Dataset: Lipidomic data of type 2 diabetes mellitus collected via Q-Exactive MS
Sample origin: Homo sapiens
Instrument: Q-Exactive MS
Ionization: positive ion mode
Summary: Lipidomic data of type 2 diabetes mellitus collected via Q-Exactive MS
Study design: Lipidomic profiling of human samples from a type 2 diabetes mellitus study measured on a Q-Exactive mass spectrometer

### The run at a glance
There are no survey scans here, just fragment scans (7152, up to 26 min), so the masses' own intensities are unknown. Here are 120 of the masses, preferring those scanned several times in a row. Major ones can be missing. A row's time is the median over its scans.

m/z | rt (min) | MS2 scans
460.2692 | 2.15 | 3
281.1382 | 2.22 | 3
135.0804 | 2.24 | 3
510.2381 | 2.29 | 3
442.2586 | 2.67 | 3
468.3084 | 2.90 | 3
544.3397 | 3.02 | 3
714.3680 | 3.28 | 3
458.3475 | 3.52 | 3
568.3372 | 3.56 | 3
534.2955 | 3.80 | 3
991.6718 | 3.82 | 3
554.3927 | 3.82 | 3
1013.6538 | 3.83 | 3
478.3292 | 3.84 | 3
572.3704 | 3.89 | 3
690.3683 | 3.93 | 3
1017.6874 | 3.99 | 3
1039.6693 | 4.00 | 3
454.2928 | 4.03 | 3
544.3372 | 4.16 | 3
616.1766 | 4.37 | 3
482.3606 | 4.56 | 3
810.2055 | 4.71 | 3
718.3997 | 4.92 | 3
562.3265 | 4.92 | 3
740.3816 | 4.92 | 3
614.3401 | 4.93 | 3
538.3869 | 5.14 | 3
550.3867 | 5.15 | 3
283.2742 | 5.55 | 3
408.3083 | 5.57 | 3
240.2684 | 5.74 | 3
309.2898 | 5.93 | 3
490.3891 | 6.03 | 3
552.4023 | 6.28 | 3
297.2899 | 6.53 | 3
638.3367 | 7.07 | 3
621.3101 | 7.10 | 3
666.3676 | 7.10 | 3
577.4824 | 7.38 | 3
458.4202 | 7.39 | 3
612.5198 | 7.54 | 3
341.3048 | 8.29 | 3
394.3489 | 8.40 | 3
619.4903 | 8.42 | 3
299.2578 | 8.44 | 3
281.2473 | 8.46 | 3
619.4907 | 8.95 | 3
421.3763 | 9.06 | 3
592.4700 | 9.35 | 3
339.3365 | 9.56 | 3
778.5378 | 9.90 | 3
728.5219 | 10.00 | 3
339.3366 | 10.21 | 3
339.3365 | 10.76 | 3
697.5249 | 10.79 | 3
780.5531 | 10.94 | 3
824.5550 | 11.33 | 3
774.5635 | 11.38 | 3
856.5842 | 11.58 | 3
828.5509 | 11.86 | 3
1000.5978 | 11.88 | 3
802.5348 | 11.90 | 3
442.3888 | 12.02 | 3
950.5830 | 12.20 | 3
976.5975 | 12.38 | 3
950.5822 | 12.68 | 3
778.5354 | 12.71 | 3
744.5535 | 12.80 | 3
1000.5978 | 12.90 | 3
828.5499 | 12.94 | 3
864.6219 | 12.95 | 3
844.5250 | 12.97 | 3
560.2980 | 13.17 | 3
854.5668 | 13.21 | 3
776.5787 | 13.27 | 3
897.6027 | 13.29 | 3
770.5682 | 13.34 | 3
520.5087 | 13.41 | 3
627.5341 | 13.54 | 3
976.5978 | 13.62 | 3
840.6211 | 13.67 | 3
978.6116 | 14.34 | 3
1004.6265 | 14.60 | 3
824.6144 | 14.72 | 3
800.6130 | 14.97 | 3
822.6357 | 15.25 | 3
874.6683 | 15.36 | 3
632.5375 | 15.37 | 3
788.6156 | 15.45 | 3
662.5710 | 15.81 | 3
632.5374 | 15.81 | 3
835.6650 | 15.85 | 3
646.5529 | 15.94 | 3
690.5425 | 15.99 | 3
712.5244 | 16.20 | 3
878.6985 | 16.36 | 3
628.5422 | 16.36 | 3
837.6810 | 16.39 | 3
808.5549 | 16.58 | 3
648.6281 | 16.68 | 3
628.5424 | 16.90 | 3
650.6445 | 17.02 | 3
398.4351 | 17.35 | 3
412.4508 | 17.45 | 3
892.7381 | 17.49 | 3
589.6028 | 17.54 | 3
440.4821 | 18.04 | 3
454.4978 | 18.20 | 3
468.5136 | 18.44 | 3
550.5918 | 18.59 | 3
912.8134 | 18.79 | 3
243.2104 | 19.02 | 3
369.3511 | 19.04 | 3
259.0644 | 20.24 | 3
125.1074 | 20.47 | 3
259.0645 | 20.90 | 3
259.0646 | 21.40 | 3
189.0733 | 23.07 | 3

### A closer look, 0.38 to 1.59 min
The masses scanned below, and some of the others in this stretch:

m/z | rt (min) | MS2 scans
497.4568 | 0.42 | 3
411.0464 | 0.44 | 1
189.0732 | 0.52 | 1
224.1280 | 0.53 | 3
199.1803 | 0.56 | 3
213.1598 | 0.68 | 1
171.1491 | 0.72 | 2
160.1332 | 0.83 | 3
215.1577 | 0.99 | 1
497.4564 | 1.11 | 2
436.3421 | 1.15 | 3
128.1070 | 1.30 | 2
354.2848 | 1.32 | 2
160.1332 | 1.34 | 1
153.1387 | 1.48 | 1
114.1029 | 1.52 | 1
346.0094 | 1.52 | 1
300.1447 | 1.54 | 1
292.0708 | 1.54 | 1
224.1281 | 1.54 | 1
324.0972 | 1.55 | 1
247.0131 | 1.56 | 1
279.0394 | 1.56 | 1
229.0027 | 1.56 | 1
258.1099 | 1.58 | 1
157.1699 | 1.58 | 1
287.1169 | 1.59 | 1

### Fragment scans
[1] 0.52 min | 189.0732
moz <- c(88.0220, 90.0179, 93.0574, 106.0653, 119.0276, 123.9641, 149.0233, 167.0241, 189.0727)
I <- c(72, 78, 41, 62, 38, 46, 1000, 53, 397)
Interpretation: Unassigned.

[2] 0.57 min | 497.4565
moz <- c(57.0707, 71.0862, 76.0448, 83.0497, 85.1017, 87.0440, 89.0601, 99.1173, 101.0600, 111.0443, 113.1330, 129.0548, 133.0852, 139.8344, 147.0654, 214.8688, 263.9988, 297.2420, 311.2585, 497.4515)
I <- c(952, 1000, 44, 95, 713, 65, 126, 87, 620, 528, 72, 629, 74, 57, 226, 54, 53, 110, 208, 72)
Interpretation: Ion formula C31H61O4+; adduct and structure open. Estimated probability 0.99. Class: Fatty Acyls.
Peak formulas, by exact mass: 57.0707 C4H9+; 71.0862 C5H11+; 83.0497 C5H7O+; 85.1017 C6H13+; 87.0440 C4H7O2+; 99.1173 C7H15+; 101.0600 C5H9O2+; 111.0443 C6H7O2+; 113.1330 C8H17+; 129.0548 C6H9O3+; 147.0654 C6H11O4+; 311.2585 C19H35O3+

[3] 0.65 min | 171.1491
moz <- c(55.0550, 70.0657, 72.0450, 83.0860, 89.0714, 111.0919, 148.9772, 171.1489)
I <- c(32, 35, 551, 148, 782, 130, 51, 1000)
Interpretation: C9H19N2O+; most likely C9H18N2O as [M+H]+. No structure assigned. Estimated probability 0.92.
Peak formulas, by exact mass: 55.0550 C4H7+; 70.0657 C4H8N+; 72.0450 C3H6NO+; 83.0860 C6H11+; 89.0714 C3H9N2O+; 111.0919 C6H11N2+; 171.1489 C9H19N2O+ (precursor)
Chance of each structure for C9H18N2O [M+H]+: 3-Cyclohexyl-1,1-dimethylurea, CN(C)C(=O)NC1CCCCC1, p=28%; something else, p=72%

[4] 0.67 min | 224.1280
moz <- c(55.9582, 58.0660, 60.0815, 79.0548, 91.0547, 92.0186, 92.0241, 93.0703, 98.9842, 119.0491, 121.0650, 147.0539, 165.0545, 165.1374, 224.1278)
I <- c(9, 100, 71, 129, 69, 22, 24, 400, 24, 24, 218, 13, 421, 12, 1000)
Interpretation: Ion formula C12H18NO3+; adduct and structure open. Estimated probability 1.00.
Peak formulas, by exact mass: 58.0660 C3H8N+; 60.0815 C3H10N+; 79.0548 C6H7+; 91.0547 C7H7+; 93.0703 C7H9+; 119.0491 C8H7O+; 121.0650 C8H9O+; 165.0545 C9H9O3+; 224.1278 C12H18NO3+ (precursor)
Chance of each structure for C12H18NO3 [M]+: tyrosine betaine, C[N+](C)(C)C(Cc1ccc(O)cc1)C(=O)O, p=10%; C[N+](C)(C)CC(OC(=O)O)c1ccccc1 (in silico), p=5%; something else, p=85%

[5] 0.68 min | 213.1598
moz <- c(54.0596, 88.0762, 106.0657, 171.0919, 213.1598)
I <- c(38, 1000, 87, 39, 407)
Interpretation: C11H21N2O2+; most likely C11H20N2O2 as [M+H]+. No structure assigned. Estimated probability 0.98.
Peak formulas, by exact mass: 88.0762 C4H10NO+; 106.0657 C7H8N+; 213.1598 C11H21N2O2+ (precursor)
Chance of each structure for C11H20N2O2 [M+H]+: N-cyclohexylmorpholine-4-carboxamide, O=C(NC1CCCCC1)N1CCOCC1, p=25%; something else, p=75%

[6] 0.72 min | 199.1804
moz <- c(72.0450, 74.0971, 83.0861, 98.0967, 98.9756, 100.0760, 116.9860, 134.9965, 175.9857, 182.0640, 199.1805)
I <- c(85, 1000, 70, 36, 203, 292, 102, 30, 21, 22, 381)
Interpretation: C11H23N2O+; most likely C11H22N2O as [M+H]+. No structure assigned. Estimated probability 0.96.
Peak formulas, by exact mass: 72.0450 C3H6NO+; 74.0971 C4H12N+; 83.0861 C6H11+; 100.0760 C5H10NO+; 199.1805 C11H23N2O+ (precursor)
Chance of each structure for C11H22N2O [M+H]+: 3-cyclohexyl-1,1-diethylurea, CCN(CC)C(=O)NC1CCCCC1, p=13%; something else, p=87%

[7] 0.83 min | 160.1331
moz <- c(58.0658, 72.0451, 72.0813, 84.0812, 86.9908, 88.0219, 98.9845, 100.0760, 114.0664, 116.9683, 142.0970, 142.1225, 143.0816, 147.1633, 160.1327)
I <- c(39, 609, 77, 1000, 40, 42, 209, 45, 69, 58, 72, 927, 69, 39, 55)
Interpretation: Ion formula C8H18NO2+; adduct and structure open. Estimated probability 1.00.
Peak formulas, by exact mass: 72.0451 C3H6NO+; 72.0813 C4H10N+; 84.0812 C5H10N+; 100.0760 C5H10NO+; 142.1225 C8H16NO+; 160.1327 C8H18NO2+ (precursor)

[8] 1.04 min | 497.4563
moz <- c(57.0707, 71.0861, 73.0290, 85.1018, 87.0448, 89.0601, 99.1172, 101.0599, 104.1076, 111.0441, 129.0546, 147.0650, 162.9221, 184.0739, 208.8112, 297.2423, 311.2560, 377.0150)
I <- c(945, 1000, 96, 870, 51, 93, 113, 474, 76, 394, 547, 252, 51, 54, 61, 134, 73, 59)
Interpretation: Ion formula C31H61O4+; adduct and structure open. Estimated probability 0.99. Class: Fatty Acyls.
Peak formulas, by exact mass: 57.0707 C4H9+; 71.0861 C5H11+; 73.0290 C3H5O2+; 85.1018 C6H13+; 87.0448 C4H7O2+; 99.1172 C7H15+; 101.0599 C5H9O2+; 111.0441 C6H7O2+; 129.0546 C6H9O3+; 147.0650 C6H11O4+; 297.2423 C18H33O3+

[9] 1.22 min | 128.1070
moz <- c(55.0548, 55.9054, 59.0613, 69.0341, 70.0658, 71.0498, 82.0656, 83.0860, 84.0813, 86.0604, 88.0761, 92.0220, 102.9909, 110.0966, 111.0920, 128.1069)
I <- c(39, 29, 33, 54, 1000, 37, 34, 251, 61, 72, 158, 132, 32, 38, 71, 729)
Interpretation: Ion formula C7H14NO+; adduct and structure open. Estimated probability 0.99.
Peak formulas, by exact mass: 69.0341 C4H5O+; 70.0658 C4H8N+; 83.0860 C6H11+; 84.0813 C5H10N+; 86.0604 C4H8NO+; 88.0761 C4H10NO+; 128.1069 C7H14NO+ (precursor)

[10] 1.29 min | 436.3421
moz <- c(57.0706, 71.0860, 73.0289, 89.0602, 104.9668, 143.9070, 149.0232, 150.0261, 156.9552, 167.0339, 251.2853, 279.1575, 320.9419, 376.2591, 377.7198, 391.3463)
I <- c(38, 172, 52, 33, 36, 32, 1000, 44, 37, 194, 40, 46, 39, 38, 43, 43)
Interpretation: C26H46NO4+; most likely C26H42O4 as [M+NH4]+. No structure assigned. Estimated probability 0.90. Class: Benzene and substituted derivatives.
Peak formulas, by exact mass: 71.0860 C5H11+; 73.0289 C3H5O2+; 149.0232 C8H5O3+; 167.0339 C8H7O4+
Chance of each structure for C26H42O4 [M+NH4]+: Dinonyl phthalate, CCCCCCCCCOC(=O)c1ccccc1C(=O)OCCCCCCCCC, p=11%; Octyl decyl phthalate, CCCCCCCCCCOC(=O)c1ccccc1C(=O)OCCCCCCCC, p=5%; 1-O-heptyl 2-O-undecyl benzene-1,2-dicarboxylate, CCCCCCCCCCCOC(=O)c1ccccc1C(=O)OCCCCCCC, p=4%; bis(2-ethylheptyl) benzene-1,2-dicarboxylate, CCCCCC(CC)COC(=O)c1ccccc1C(=O)OCC(CC)CCCCC, p=3%; something else, p=77%

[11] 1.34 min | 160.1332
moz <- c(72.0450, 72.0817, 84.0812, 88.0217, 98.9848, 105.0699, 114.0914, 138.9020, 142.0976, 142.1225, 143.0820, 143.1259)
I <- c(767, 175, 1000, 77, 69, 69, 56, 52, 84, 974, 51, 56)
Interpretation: Ion formula C8H18NO2+; adduct and structure open. Estimated probability 1.00.
Peak formulas, by exact mass: 72.0450 C3H6NO+; 72.0817 C4H10N+; 84.0812 C5H10N+; 114.0914 C6H12NO+; 142.1225 C8H16NO+

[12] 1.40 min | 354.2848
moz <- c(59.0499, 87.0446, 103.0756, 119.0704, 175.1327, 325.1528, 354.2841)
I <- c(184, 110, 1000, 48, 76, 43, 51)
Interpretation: C17H40NO6+; most likely C17H36O6 as [M+NH4]+. No structure assigned. Estimated probability 0.94.
Peak formulas, by exact mass: 59.0499 C3H7O+; 87.0446 C4H7O2+; 103.0756 C5H11O2+; 119.0704 C5H11O3+; 175.1327 C9H19O3+; 354.2841 C17H40NO6+ (precursor)
Chance of each structure for C17H36O6 [M+NH4]+: CCCCOCCOCCOCOCCOCCOCCCC, p=42%; something else, p=58%

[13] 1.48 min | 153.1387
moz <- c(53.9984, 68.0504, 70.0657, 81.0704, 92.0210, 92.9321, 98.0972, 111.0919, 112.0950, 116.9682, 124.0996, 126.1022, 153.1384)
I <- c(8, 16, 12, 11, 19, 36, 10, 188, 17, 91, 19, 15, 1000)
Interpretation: Ion formula C9H17N2+; adduct and structure open. Estimated probability 0.99.
Peak formulas, by exact mass: 68.0504 C4H6N+; 70.0657 C4H8N+; 81.0704 C6H9+; 98.0972 C6H12N+; 111.0919 C6H11N2+; 153.1384 C9H17N2+ (precursor)

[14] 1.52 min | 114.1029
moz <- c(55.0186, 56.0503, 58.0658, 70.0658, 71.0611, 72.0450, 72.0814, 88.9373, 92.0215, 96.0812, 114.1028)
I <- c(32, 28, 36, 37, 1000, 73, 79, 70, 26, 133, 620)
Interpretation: C5H12N3+; most likely C5H11N3 as [M+H]+. No structure assigned. Estimated probability 0.73.
Peak formulas, by exact mass: 71.0611 C3H7N2+; 72.0814 C4H10N+; 114.1028 C5H12N3+ (precursor)

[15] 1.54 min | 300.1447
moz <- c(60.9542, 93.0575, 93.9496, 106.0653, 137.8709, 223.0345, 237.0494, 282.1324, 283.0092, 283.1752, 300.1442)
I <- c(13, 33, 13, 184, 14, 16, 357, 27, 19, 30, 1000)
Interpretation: Tentative composition C14H22NO6+. This scan alone may not settle the call.

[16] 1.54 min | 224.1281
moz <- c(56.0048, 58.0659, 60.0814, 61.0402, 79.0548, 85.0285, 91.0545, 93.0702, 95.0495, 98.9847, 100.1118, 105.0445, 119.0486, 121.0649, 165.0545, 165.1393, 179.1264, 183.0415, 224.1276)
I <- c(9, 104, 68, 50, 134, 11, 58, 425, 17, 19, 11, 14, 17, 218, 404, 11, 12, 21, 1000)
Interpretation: Ion formula C12H18NO3+; adduct and structure open. Estimated probability 1.00.
Peak formulas, by exact mass: 58.0659 C3H8N+; 60.0814 C3H10N+; 79.0548 C6H7+; 91.0545 C7H7+; 93.0702 C7H9+; 95.0495 C6H7O+; 119.0486 C8H7O+; 121.0649 C8H9O+; 165.0545 C9H9O3+; 224.1276 C12H18NO3+ (precursor)
Chance of each structure for C12H18NO3 [M]+: tyrosine betaine, C[N+](C)(C)C(Cc1ccc(O)cc1)C(=O)O, p=10%; C[N+](C)(C)CC(OC(=O)O)c1ccccc1 (in silico), p=5%; something else, p=85%

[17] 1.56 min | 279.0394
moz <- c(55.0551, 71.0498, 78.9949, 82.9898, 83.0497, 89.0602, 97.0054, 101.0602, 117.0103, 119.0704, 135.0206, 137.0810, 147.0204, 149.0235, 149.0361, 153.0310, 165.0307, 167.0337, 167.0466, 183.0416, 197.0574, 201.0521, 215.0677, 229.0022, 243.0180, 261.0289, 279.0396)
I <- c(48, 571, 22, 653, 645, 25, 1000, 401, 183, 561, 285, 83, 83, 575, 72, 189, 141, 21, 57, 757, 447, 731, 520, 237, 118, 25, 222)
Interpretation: Ion formula C8H17KO6P+; adduct and structure open. Another ion of the same compound would help confirm this. Estimated probability 0.95.
Peak formulas, by exact mass: 55.0551 C4H7+; 71.0498 C4H7O+; 83.0497 C5H7O+; 101.0602 C5H9O2+; 119.0704 C5H11O3+; 243.0180 C8H13KO4P+; 279.0396 C8H17KO6P+ (precursor)

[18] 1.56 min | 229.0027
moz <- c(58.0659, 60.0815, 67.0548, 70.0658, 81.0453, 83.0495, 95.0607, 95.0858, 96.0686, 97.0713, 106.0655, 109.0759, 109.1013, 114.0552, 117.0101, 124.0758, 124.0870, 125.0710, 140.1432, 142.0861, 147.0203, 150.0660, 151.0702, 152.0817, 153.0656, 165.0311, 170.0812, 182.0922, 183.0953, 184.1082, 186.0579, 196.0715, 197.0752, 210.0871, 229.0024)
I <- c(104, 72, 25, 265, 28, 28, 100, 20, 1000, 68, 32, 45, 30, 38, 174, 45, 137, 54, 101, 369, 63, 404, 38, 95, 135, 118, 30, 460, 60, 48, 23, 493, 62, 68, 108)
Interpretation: Not annotated.

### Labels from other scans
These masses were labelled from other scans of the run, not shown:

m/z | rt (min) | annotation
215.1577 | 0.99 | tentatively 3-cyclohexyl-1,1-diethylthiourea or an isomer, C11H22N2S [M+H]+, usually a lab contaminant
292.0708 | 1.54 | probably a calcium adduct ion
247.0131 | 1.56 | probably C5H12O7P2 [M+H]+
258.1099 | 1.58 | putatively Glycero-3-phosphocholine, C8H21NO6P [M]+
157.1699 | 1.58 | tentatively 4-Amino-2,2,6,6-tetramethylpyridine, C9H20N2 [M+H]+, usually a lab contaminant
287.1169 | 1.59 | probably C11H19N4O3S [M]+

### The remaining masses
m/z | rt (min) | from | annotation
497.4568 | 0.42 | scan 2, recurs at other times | C31H61O4+ (perhaps background, or a peak's tail)
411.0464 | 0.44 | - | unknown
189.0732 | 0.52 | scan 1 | unknown
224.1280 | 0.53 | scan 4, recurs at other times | C12H18NO3+ (perhaps background, or a peak's tail)
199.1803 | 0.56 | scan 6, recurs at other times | probably C11H22N2O [M+H]+ (perhaps background, or a peak's tail)
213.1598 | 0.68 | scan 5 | probably C11H20N2O2 [M+H]+
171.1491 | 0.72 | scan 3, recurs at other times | probably C9H18N2O [M+H]+ (perhaps background, or a peak's tail)
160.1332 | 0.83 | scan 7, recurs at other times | C8H18NO2+ (perhaps background, or a peak's tail)
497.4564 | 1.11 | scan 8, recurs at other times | C31H61O4+ (perhaps background, or a peak's tail)
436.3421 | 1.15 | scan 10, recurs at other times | probably C26H42O4 [M+NH4]+ (perhaps background, or a peak's tail)
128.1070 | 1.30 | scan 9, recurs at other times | C7H14NO+ (perhaps background, or a peak's tail)
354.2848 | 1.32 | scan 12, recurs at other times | probably C17H36O6 [M+NH4]+ (perhaps background, or a peak's tail)
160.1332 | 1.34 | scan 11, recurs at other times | C8H18NO2+ (perhaps background, or a peak's tail)
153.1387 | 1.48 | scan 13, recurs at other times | C9H17N2+ (perhaps background, or a peak's tail)
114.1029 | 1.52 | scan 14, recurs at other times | probably C5H11N3 [M+H]+ (perhaps background, or a peak's tail)
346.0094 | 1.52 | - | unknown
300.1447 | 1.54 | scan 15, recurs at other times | tentatively C14H22NO6+ (perhaps background, or a peak's tail)
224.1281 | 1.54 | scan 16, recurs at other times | C12H18NO3+ (perhaps background, or a peak's tail)
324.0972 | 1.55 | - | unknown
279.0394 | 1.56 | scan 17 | probably C8H17KO6P+
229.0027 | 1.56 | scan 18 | unknown